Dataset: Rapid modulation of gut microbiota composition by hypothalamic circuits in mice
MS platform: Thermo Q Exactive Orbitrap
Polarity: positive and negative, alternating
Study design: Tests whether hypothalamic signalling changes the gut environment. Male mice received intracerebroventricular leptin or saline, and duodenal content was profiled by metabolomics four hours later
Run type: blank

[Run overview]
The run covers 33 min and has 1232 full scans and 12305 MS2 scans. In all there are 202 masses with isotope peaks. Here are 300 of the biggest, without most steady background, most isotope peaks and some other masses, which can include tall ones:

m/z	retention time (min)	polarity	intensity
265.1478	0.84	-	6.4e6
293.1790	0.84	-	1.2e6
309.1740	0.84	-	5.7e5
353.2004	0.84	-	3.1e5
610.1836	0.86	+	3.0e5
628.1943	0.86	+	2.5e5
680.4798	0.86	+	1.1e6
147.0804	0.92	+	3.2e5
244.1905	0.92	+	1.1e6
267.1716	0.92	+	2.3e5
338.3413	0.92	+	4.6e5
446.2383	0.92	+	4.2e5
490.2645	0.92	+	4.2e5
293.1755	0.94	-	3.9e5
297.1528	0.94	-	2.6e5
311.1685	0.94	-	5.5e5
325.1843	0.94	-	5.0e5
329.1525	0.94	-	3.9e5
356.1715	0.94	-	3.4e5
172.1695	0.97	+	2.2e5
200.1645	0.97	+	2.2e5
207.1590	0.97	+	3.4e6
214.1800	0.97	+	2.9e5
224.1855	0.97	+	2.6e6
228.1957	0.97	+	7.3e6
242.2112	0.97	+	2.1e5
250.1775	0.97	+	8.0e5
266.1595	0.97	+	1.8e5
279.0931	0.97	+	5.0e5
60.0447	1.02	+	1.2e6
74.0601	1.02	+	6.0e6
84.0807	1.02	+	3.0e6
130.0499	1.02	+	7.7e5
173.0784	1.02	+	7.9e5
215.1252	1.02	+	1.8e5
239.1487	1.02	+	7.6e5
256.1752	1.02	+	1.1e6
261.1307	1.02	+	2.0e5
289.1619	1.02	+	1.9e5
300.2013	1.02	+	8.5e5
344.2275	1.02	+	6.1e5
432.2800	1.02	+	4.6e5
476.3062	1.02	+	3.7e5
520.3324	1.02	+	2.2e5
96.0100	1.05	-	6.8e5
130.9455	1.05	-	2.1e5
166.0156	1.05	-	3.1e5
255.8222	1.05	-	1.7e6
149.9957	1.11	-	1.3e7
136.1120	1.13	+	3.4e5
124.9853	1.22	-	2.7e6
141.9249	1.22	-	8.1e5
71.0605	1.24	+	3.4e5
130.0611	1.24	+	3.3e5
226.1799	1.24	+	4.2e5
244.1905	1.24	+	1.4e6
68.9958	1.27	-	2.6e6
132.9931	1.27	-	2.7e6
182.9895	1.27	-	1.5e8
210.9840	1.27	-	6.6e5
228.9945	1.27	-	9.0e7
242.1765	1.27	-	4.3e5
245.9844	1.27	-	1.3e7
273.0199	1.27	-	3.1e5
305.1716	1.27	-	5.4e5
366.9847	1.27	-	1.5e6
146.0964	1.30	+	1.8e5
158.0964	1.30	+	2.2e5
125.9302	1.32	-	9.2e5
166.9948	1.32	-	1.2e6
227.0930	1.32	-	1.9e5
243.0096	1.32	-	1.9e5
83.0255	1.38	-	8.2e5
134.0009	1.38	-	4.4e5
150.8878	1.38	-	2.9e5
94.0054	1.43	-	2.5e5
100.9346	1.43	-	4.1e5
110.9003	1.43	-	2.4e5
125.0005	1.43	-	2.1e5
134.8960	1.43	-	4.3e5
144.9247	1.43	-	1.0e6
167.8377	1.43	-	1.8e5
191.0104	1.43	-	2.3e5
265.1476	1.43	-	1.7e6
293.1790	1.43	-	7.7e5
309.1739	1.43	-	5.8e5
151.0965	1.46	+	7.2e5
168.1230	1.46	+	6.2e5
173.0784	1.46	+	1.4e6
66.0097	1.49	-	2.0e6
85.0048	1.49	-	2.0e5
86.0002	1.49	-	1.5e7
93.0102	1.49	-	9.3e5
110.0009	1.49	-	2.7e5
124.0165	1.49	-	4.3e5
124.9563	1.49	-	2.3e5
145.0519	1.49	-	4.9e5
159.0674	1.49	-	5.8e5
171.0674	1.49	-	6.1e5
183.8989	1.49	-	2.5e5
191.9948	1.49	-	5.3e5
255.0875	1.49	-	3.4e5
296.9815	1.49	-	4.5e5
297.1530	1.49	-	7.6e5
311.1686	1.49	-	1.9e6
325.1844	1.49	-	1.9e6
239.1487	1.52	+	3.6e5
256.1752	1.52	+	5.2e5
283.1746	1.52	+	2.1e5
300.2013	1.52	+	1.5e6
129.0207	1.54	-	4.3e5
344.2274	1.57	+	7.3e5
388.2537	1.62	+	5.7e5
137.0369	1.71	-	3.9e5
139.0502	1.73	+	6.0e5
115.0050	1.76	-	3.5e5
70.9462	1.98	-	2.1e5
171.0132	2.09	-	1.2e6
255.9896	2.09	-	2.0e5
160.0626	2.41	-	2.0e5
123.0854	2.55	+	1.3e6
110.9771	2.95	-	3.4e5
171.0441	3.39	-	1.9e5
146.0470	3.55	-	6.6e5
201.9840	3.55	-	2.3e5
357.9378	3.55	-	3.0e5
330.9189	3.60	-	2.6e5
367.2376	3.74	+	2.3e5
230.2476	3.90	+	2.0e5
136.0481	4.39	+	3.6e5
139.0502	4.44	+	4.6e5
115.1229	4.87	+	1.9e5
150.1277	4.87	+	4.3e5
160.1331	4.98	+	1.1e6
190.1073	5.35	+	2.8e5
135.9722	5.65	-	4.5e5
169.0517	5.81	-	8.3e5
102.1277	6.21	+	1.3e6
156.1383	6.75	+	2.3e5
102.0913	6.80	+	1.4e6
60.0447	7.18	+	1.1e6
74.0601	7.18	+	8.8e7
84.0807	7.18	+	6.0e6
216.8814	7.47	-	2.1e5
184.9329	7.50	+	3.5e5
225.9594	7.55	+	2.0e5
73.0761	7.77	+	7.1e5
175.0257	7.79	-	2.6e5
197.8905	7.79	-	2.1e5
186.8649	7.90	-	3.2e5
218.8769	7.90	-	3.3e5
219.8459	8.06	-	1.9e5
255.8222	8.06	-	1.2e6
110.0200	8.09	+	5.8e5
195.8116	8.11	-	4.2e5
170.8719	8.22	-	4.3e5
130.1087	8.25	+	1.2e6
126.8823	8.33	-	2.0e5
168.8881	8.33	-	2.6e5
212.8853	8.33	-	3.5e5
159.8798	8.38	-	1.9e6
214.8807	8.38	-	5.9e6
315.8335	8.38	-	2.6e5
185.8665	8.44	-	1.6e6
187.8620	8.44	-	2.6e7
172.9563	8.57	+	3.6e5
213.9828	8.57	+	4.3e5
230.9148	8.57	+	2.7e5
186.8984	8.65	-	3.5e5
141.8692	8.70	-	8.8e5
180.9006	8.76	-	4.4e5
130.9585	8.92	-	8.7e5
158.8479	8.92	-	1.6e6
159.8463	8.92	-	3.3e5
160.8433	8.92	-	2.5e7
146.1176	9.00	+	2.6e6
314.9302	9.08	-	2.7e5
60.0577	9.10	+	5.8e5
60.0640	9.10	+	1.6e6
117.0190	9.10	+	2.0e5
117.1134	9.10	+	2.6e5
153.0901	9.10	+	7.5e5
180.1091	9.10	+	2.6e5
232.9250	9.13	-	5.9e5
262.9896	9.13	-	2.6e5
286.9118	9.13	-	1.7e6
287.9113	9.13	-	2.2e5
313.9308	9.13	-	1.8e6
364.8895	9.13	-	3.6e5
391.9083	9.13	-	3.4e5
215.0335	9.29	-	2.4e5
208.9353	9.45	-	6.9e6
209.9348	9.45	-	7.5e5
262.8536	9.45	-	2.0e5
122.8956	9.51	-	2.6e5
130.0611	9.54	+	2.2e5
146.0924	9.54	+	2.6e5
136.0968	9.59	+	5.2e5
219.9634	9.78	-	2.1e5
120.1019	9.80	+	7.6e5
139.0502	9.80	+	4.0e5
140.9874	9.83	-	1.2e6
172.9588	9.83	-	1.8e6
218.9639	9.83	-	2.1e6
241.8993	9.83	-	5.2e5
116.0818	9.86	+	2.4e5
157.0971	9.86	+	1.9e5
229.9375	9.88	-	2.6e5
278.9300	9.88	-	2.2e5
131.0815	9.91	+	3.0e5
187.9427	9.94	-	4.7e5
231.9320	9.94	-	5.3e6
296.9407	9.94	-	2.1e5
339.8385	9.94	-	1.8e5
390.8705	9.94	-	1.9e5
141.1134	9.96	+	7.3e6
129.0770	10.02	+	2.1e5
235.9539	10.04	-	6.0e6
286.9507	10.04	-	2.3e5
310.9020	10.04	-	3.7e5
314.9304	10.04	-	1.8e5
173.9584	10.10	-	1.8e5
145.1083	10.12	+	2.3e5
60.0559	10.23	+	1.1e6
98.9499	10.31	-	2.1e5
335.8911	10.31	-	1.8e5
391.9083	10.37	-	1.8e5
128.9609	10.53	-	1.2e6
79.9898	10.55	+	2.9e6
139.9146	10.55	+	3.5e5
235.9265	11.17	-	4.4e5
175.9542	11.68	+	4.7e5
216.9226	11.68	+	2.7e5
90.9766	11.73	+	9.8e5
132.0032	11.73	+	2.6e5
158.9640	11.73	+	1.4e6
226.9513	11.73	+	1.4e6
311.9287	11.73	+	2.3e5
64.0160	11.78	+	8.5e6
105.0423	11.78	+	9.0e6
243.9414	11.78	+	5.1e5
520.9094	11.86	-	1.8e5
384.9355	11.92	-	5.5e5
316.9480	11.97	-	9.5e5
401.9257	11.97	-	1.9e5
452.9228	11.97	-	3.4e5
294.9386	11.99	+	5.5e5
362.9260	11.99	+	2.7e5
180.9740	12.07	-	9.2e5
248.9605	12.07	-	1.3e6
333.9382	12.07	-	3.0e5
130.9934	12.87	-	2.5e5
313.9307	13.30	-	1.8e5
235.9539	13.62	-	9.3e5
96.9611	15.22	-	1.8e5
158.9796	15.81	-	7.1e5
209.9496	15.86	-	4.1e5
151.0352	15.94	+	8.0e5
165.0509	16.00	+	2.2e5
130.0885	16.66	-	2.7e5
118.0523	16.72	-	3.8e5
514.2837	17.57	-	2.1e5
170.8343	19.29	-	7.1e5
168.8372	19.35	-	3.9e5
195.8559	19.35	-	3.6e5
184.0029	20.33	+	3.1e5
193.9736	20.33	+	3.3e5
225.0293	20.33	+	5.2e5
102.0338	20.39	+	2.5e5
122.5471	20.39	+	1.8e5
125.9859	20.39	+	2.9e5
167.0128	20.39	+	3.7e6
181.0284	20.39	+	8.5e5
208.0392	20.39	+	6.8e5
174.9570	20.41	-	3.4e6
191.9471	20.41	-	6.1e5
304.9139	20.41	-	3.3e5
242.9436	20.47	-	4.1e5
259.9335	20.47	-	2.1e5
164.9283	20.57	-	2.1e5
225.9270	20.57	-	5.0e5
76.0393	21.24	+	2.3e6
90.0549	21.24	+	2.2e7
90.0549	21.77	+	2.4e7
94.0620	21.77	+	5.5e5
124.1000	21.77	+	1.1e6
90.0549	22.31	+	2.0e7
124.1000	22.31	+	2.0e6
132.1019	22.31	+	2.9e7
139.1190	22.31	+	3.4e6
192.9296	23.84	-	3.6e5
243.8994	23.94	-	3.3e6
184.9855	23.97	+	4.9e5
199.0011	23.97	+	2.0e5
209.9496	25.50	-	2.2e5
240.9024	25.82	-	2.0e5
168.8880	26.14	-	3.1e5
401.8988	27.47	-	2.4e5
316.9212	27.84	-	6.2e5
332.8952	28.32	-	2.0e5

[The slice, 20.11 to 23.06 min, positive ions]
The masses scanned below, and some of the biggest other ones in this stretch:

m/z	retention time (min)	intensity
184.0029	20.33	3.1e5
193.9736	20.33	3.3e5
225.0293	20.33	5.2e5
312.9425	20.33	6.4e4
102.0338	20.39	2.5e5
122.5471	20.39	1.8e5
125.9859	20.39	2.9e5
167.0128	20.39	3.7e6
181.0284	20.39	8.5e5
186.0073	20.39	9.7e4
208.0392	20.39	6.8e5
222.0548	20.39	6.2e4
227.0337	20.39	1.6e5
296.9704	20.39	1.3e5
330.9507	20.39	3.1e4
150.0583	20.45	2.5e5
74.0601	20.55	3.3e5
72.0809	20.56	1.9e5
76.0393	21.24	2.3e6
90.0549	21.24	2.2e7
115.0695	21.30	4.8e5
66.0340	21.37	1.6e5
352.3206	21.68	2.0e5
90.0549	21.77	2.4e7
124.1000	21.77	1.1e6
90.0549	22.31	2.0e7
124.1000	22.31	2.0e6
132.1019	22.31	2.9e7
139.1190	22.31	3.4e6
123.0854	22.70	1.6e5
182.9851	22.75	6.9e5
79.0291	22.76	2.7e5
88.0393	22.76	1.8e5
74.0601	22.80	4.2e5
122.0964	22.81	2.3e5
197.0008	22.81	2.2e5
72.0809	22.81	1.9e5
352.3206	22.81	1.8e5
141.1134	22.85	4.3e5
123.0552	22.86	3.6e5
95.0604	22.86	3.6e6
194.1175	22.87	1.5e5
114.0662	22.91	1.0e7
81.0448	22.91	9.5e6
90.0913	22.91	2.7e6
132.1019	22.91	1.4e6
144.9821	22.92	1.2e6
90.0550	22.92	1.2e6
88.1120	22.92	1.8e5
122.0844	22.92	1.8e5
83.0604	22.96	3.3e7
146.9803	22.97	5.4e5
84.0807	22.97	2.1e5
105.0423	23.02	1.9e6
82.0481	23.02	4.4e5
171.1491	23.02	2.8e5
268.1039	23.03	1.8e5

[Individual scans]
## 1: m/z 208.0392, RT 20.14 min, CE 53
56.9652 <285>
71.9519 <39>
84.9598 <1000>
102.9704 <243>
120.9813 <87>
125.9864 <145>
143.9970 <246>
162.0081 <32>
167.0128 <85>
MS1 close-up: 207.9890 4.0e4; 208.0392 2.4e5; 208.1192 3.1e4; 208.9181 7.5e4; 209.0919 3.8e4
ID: Likely inorganic or metal-containing ion.

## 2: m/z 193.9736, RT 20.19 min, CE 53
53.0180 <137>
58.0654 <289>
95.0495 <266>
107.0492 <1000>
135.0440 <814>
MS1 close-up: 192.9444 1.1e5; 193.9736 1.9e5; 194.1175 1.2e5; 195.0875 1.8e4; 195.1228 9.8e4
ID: No annotation.

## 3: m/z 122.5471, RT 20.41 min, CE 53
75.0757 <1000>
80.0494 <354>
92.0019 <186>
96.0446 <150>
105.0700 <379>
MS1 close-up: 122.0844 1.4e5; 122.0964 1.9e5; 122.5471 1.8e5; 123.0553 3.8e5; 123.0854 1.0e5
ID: Unknown. The spectrum may be mixed.

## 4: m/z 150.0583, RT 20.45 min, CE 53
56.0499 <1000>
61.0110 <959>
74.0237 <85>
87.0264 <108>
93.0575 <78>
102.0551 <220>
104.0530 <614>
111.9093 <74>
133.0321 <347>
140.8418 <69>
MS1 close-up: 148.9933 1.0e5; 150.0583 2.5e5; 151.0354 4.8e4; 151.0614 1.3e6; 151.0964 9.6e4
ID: Neutral formula C5H11NO2S ([M+H]+); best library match Methionine, SMILES CSCCC(N)C(=O)O. Compound class: Organic acids and derivatives / Carboxylic acids and derivatives.
Fragment ions:
m/z 133.0321 C5H9O2S+ loss of NH3
m/z 104.0530 C4H10NS+ loss of CH2O2
m/z 102.0551 C4H8NO2+ loss of CH4S
m/z 87.0264 C4H7S+ loss of CH5NO2
m/z 61.0110 C2H5S+ loss of C3H7NO2
m/z 56.0499 C3H6N+ loss of C2H6O2S

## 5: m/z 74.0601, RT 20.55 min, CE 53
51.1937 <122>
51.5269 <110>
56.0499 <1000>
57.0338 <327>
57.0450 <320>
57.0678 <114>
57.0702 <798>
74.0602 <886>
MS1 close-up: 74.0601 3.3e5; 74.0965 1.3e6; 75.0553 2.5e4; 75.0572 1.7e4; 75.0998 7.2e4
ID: C3H8NO+; most likely C3H7NO as [M+H]+. No structure assigned. The spectrum may be mixed.

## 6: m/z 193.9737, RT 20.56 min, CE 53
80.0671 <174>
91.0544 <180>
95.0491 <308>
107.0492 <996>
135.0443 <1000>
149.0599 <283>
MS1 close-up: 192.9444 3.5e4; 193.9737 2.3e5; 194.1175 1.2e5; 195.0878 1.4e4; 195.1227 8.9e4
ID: No confident match or formula.

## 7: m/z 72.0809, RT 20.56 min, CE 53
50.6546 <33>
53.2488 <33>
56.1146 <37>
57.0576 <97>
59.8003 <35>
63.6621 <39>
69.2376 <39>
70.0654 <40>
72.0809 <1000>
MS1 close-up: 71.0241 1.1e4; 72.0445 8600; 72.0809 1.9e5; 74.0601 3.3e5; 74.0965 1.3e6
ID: The ion is C4H10N+. This scan alone may not settle the call.

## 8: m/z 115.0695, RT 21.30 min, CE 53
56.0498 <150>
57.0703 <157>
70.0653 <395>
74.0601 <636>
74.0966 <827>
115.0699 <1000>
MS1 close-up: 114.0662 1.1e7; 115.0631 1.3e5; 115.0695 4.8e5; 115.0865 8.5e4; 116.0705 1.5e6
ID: The ion is C4H8N3O+. What was isolated is the M+1 isotope of that ion.

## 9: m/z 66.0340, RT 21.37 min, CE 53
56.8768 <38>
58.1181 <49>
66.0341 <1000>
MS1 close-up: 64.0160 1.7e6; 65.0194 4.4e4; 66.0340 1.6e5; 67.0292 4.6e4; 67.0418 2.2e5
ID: Tentative composition C4H4N+. This ion alone may not settle the call.

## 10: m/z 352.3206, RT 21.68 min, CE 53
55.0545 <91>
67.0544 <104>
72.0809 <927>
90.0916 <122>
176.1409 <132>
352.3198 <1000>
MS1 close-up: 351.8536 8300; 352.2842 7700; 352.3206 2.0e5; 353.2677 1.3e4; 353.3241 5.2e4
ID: C22H42NO2+; most likely C22H41NO2 as [M+H]+. No structure assigned. Class: Fatty Acyls.
Fragment ions:
m/z 352.3198 C22H42NO2+ (precursor)
m/z 90.0916 C4H12NO+
m/z 72.0809 C4H10N+
m/z 67.0544 C5H7+
m/z 55.0545 C4H7+
Possible structures for C22H41NO2 [M+H]+ (probability):
2-(dimethylamino)ethyl (9Z,12Z)-octadeca-9,12-dienoate, CCCCCC=CCC=CCCCCCCCC(=O)OCCN(C)C 13%
not listed 87%

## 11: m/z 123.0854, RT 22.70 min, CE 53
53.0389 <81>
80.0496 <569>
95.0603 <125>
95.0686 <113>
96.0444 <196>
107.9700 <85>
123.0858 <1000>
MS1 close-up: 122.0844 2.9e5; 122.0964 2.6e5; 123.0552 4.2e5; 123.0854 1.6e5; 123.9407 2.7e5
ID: No confident match or formula. The spectrum may be mixed.

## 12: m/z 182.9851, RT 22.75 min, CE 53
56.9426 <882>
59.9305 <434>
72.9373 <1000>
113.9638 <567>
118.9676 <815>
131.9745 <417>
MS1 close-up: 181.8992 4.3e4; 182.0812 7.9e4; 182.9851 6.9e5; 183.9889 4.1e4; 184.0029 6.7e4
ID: Likely inorganic or metal-containing ion.

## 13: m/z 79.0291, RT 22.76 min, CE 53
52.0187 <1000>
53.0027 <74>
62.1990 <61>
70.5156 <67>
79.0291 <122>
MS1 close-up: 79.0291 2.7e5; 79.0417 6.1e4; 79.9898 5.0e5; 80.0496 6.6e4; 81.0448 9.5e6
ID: C4H3N2+; most likely C4H2N2 as [M+H]+. No structure assigned.
Fragment ions:
m/z 79.0291 C4H3N2+ (precursor)
m/z 52.0187 C3H2N+ loss of HCN

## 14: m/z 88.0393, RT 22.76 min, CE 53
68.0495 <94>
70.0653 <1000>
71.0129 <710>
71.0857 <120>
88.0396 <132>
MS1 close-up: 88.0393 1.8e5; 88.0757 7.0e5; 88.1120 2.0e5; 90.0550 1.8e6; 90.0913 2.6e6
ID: The ion is C3H6NO2+. The spectrum may be mixed.

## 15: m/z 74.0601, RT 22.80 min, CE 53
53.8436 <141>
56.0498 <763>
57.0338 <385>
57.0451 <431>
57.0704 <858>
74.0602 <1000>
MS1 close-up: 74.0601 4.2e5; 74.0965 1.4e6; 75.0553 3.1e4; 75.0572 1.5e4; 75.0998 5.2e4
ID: The ion is C3H8NO+. This scan alone may not settle the call. The spectrum may be mixed.

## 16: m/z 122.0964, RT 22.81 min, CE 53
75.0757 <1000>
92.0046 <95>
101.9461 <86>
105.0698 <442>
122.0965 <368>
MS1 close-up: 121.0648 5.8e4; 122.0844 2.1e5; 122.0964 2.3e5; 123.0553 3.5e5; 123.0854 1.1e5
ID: Tentative composition C8H12N+. Much of the strong signal is not assigned to this ion. The spectrum may be mixed.

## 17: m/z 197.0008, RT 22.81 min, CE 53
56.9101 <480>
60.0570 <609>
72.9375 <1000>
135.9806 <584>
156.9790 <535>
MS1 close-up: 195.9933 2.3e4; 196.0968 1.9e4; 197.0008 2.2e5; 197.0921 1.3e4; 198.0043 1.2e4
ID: Likely inorganic or metal-containing ion.

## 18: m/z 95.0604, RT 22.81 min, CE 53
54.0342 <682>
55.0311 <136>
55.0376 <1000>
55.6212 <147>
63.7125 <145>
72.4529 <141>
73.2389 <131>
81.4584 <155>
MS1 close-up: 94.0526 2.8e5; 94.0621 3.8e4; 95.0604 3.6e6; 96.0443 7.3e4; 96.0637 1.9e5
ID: The ion is C5H7N2+. May be an in-source fragment. Much of the strong signal is not assigned to this ion.

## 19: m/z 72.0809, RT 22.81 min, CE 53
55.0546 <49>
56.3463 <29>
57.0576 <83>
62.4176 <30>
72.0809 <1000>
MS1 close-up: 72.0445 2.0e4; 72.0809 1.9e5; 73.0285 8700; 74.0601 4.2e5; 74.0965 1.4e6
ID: The ion is C4H10N+. May be an in-source fragment.
Fragment ions:
m/z 72.0809 C4H10N+ (precursor)
m/z 55.0546 C4H7+ loss of NH3

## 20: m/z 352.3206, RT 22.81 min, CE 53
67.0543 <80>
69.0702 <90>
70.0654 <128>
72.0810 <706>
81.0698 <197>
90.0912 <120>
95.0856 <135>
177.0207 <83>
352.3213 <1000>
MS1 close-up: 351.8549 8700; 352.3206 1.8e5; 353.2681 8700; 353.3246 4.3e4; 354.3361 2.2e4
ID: Tentatively 2-(dimethylamino)ethyl (9Z,12Z)-octadeca-9,12-dienoate, CCCCCC=CCC=CCCCCCCCC(=O)OCCN(C)C or a related isomer (C22H41NO2, [M+H]+). Class: Fatty Acyls.
Fragment ions:
m/z 352.3213 C22H42NO2+ (precursor)
m/z 95.0856 C7H11+
m/z 90.0912 C4H12NO+
m/z 81.0698 C6H9+
m/z 72.0810 C4H10N+
m/z 70.0654 C4H8N+
m/z 69.0702 C5H9+
m/z 67.0543 C5H7+

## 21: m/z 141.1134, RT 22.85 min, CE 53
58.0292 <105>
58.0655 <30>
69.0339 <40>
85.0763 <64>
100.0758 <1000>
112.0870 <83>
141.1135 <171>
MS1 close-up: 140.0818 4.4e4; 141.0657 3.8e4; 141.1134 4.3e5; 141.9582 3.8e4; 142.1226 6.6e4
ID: The ion is C6H13N4+.

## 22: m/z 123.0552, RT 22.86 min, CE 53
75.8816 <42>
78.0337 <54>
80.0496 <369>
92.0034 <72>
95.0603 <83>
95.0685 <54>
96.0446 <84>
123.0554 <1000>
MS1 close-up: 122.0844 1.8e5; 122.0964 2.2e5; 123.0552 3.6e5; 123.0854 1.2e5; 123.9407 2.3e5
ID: [M+H]+ of C6H6N2O, probably Nicotinamide, NC(=O)c1cccnc1. Class: Pyridines and derivatives.
Fragment ions:
m/z 123.0554 C6H7N2O+ (precursor)
m/z 96.0446 C5H6NO+ loss of HCN
m/z 95.0603 C5H7N2+ loss of CO
m/z 80.0496 C5H6N+ loss of HNCO
m/z 78.0337 C5H4N+ loss of CH3NO
Possible structures for C6H6N2O [M+H]+ (probability):
Nicotinamide, NC(=O)c1cccnc1 87%
Isonicotinamide, NC(=O)c1ccncc1 4%
not listed 9%

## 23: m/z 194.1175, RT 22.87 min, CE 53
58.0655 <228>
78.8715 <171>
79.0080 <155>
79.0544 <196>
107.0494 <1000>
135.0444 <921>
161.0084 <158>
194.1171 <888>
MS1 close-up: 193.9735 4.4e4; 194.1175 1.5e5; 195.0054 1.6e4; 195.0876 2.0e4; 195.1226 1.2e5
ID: Losses from the precursor: C3H9N to 135.0444.

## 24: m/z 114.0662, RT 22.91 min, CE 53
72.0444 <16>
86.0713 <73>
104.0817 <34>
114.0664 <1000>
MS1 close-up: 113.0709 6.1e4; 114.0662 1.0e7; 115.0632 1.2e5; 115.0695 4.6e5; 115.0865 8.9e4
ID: [M+H]+ of C4H7N3O, probably Creatinine, CN1CC(=O)NC1=N.
Fragment ions:
m/z 114.0664 C4H8N3O+ (precursor)
m/z 86.0713 C3H8N3+ loss of CO
m/z 72.0444 C3H6NO+ loss of CH2N2
Possible structures (probability):
Creatinine, CN1CC(=O)NC1=N as [M+H]+ 71%
Creatine, CN(CC(=O)O)C(=N)N as [M+H-H2O]+ 5%
not listed 24%

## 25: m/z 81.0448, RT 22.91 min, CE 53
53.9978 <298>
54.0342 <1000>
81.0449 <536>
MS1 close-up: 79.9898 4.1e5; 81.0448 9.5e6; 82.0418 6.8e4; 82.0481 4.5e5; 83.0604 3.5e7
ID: C4H5N2+; most likely C4H4N2 as [M+H]+. No structure assigned.
Fragment ions:
m/z 81.0449 C4H5N2+ (precursor)
m/z 54.0342 C3H4N+ loss of HCN
Possible structures for C4H4N2 [M+H]+ (probability):
Pyrimidine, c1cncnc1 29%
Pyridazine, c1ccnnc1 7%
Pyrazine, c1cnccn1 7%
not listed 57%

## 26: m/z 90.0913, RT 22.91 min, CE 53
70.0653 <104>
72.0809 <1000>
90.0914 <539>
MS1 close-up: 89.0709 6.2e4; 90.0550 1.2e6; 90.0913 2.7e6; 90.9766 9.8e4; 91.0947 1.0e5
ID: [M+H]+ of C4H11NO, probably Dimethylethanolamine, CN(C)CCO. Class: Organonitrogen compounds.
Fragment ions:
m/z 90.0914 C4H12NO+ (precursor)
m/z 72.0809 C4H10N+ loss of H2O
Possible structures for C4H11NO [M+H]+ (probability):
Dimethylethanolamine, CN(C)CCO 77%
not listed 23%

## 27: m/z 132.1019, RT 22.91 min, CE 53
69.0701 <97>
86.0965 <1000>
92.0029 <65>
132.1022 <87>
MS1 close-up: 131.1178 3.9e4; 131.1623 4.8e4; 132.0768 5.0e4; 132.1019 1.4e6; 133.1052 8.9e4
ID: C6H14NO2+; most likely C6H13NO2 as [M+H]+. No structure assigned.
Fragment ions:
m/z 132.1022 C6H14NO2+ (precursor)
m/z 86.0965 C5H12N+ loss of CH2O2
m/z 69.0701 C5H9+ loss of CH5NO2
Possible structures for C6H13NO2 [M+H]+ (probability):
Isoleucine, CCC(C)C(N)C(=O)O 26%
Leucine, CC(C)CC(N)C(=O)O 12%
Norleucine, CCCCC(N)C(=O)O 3%
not listed 59%

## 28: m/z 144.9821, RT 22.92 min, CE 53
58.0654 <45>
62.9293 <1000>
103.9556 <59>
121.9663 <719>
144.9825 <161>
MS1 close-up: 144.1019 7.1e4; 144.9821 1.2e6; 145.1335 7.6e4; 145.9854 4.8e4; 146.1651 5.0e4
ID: Likely inorganic or metal-containing ion.

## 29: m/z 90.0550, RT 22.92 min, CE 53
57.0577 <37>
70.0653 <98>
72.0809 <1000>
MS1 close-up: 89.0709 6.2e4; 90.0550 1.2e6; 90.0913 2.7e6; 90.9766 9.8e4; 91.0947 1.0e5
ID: The ion is C3H8NO2+. Much of the strong signal is not assigned to this ion. The spectrum may be mixed.

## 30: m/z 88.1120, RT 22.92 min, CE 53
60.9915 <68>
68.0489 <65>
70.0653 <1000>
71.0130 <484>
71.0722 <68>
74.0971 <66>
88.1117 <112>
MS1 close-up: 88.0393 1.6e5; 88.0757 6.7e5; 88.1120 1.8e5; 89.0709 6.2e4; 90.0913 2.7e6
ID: The ion is C5H14N+. The spectrum may be mixed.

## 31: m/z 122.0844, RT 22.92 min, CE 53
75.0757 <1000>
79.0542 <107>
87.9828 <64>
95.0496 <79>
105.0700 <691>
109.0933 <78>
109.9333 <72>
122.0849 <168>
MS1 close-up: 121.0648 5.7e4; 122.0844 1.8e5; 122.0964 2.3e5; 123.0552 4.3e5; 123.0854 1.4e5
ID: No confident match or formula. The spectrum may be mixed.

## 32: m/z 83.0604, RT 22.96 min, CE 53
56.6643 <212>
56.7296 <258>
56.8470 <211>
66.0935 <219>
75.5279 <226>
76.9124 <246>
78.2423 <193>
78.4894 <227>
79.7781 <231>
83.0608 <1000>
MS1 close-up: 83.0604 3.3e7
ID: The ion is C4H7N2+. This scan alone may not settle the call. Much of the strong signal is not assigned to this ion.

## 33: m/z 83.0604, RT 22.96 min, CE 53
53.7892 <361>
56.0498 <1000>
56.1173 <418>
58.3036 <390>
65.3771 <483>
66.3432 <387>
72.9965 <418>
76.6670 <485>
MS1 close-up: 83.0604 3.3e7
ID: The ion is C4H7N2+. This scan alone may not settle the call. Much of the strong signal is not assigned to this ion.

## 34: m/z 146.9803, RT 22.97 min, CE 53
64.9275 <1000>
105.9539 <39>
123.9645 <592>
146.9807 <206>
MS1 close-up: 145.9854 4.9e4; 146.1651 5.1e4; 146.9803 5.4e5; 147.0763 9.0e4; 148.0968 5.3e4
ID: Likely inorganic or metal-containing ion.

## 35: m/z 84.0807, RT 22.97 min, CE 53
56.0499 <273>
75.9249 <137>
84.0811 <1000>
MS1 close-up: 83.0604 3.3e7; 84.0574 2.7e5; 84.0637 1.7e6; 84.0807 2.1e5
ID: C5H10N+; most likely C5H9N as [M+H]+. No structure assigned. This scan alone may not settle the call. The spectrum may be mixed.
Fragment ions:
m/z 84.0811 C5H10N+ (precursor)
m/z 56.0499 C3H6N+ loss of C2H4
Possible structures for C5H9N [M+H]+ (probability):
Pentanenitrile, CCCCC#N 29%
2-Methylbutyronitrile, CCC(C)C#N 3%
not listed 68%

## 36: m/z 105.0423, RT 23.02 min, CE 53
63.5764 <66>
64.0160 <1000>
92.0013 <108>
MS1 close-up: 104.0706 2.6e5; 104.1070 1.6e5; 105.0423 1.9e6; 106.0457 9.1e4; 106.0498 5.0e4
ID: The ion is C4H6N2Na+. This ion alone may not settle the call.
Fragment ions:
m/z 64.0160 C2H3NNa+ loss of C2H3N

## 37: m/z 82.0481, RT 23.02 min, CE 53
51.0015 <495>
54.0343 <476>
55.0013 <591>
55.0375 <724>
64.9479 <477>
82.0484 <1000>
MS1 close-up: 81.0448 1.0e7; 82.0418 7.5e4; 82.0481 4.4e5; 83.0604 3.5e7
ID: The ion is C4H5N2+. What was isolated is the M+1 isotope of that ion.

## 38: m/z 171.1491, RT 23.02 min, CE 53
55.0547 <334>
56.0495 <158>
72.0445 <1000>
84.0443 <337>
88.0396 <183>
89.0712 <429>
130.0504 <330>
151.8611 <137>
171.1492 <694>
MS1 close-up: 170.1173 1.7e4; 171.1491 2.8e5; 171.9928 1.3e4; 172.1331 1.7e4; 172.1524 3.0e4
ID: Tentatively 3-Cyclohexyl-1,1-dimethylurea, CN(C)C(=O)NC1CCCCC1 (C9H18N2O, [M+H]+).
Fragment ions:
m/z 171.1492 C9H19N2O+ (precursor)
m/z 89.0712 C3H9N2O+ loss of C6H10
m/z 84.0443 C4H6NO+ loss of C5H13N
m/z 72.0445 C3H6NO+ loss of C6H13N
m/z 56.0495 C3H6N+ loss of C6H13NO
m/z 55.0547 C4H7+ loss of C5H12N2O
Possible structures for C9H18N2O [M+H]+ (probability):
3-Cyclohexyl-1,1-dimethylurea, CN(C)C(=O)NC1CCCCC1 59%
N,N,4,4,6-pentamethyl-5,6-dihydro-1,3-oxazin-2-amine, CC1CC(C)(C)N=C(N(C)C)O1 10%
not listed 31%

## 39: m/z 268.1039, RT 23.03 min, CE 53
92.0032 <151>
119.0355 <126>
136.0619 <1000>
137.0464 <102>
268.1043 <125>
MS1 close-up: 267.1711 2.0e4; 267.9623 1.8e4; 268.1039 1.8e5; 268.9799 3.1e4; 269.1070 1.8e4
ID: [M+H]+ of C10H13N5O4, probably Adenosine, Nc1ncnc2c1ncn2C1OC(CO)C(O)C1O. Class: Purine nucleosides.
Fragment ions:
m/z 268.1043 C10H14N5O4+ (precursor)
m/z 137.0464 C5H5N4O+ loss of C5H9NO3
m/z 136.0619 C5H6N5+ protonated adenine
m/z 119.0355 C5H3N4+ loss of C5H11NO4
Possible structures for C10H13N5O4 [M+H]+ (probability):
Adenosine, Nc1ncnc2c1ncn2C1OC(CO)C(O)C1O 84%
not listed 16%

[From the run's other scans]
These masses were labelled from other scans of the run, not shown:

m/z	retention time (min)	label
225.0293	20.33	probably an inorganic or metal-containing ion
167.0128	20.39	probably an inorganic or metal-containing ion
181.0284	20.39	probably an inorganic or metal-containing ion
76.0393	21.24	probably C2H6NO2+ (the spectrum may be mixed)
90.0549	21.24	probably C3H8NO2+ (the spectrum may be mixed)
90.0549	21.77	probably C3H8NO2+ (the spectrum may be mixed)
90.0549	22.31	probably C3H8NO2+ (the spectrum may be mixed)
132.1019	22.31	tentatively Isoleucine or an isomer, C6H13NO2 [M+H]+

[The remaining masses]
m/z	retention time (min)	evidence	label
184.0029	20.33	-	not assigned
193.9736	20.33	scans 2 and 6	not assigned
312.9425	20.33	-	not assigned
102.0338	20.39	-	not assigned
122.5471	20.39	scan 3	not assigned
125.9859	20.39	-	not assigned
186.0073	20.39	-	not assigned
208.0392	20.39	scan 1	probably an inorganic or metal-containing ion
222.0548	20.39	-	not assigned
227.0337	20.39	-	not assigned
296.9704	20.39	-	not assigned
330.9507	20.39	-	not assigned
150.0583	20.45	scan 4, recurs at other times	putatively Methionine, C5H11NO2S [M+H]+ (perhaps background, or a peak's tail)
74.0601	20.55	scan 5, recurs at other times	probably C3H7NO [M+H]+ (the spectrum may be mixed) (perhaps background, or a peak's tail)
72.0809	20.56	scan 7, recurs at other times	probably C4H10N+ (perhaps background, or a peak's tail)
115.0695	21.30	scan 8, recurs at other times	perhaps an isotope peak of C4H8N3O+ (perhaps background, or a peak's tail)
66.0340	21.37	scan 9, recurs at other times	tentatively C4H4N+ (perhaps background, or a peak's tail)
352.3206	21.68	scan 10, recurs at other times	probably C22H41NO2 [M+H]+ (perhaps background, or a peak's tail)
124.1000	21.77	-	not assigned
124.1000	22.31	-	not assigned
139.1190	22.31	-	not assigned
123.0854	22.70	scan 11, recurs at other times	not assigned (perhaps background, or a peak's tail)
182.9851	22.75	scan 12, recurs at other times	probably an inorganic or metal-containing ion (perhaps background, or a peak's tail)
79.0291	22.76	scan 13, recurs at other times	probably C4H2N2 [M+H]+ (perhaps background, or a peak's tail)
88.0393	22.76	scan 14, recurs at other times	probably C3H6NO2+ (the spectrum may be mixed) (perhaps background, or a peak's tail)
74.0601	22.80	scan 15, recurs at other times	probably C3H8NO+ (the spectrum may be mixed) (perhaps background, or a peak's tail)
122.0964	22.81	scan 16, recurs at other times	tentatively C8H12N+ (the spectrum may be mixed) (perhaps background, or a peak's tail)
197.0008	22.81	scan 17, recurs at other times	probably an inorganic or metal-containing ion (perhaps background, or a peak's tail)
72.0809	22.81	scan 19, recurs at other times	C4H10N+ (perhaps background, or a peak's tail)
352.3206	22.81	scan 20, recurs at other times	tentatively 2-(dimethylamino)ethyl (9Z,12Z)-octadeca-9,12-dienoate or an isomer, C22H41NO2 [M+H]+ (perhaps background, or a peak's tail)
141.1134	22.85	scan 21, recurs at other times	probably C6H13N4+ (perhaps background, or a peak's tail)
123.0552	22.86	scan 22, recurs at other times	likely Nicotinamide, C6H6N2O [M+H]+ (perhaps background, or a peak's tail)
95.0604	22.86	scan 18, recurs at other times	probably C5H7N2+ (the spectrum may be mixed) (perhaps background, or a peak's tail)
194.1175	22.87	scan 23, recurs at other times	not assigned (perhaps background, or a peak's tail)
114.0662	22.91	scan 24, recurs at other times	likely Creatinine, C4H7N3O [M+H]+ (perhaps background, or a peak's tail)
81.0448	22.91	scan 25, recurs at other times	probably C4H4N2 [M+H]+ (perhaps background, or a peak's tail)
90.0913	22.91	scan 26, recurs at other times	likely Dimethylethanolamine, C4H11NO [M+H]+ (perhaps background, or a peak's tail)
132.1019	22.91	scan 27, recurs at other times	probably C6H13NO2 [M+H]+ (perhaps background, or a peak's tail)
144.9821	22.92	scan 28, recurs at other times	probably an inorganic or metal-containing ion (perhaps background, or a peak's tail)
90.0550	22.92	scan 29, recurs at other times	probably C3H8NO2+ (the spectrum may be mixed) (perhaps background, or a peak's tail)
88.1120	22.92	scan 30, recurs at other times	probably C5H14N+ (the spectrum may be mixed) (perhaps background, or a peak's tail)
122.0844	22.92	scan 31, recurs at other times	not assigned (perhaps background, or a peak's tail)
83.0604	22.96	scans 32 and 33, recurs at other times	probably C4H7N2+ (the spectrum may be mixed) (perhaps background, or a peak's tail)
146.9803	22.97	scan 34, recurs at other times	probably an inorganic or metal-containing ion (perhaps background, or a peak's tail)
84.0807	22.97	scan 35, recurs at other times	probably C5H9N [M+H]+ (the spectrum may be mixed) (perhaps background, or a peak's tail)
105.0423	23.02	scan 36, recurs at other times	probably C4H6N2Na+ (perhaps background, or a peak's tail)
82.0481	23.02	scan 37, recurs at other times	perhaps an isotope peak of C4H5N2+ (perhaps background, or a peak's tail)
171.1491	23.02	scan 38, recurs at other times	tentatively 3-Cyclohexyl-1,1-dimethylurea, C9H18N2O [M+H]+ (perhaps background, or a peak's tail)
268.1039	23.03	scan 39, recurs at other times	likely Adenosine, C10H13N5O4 [M+H]+ (perhaps background, or a peak's tail)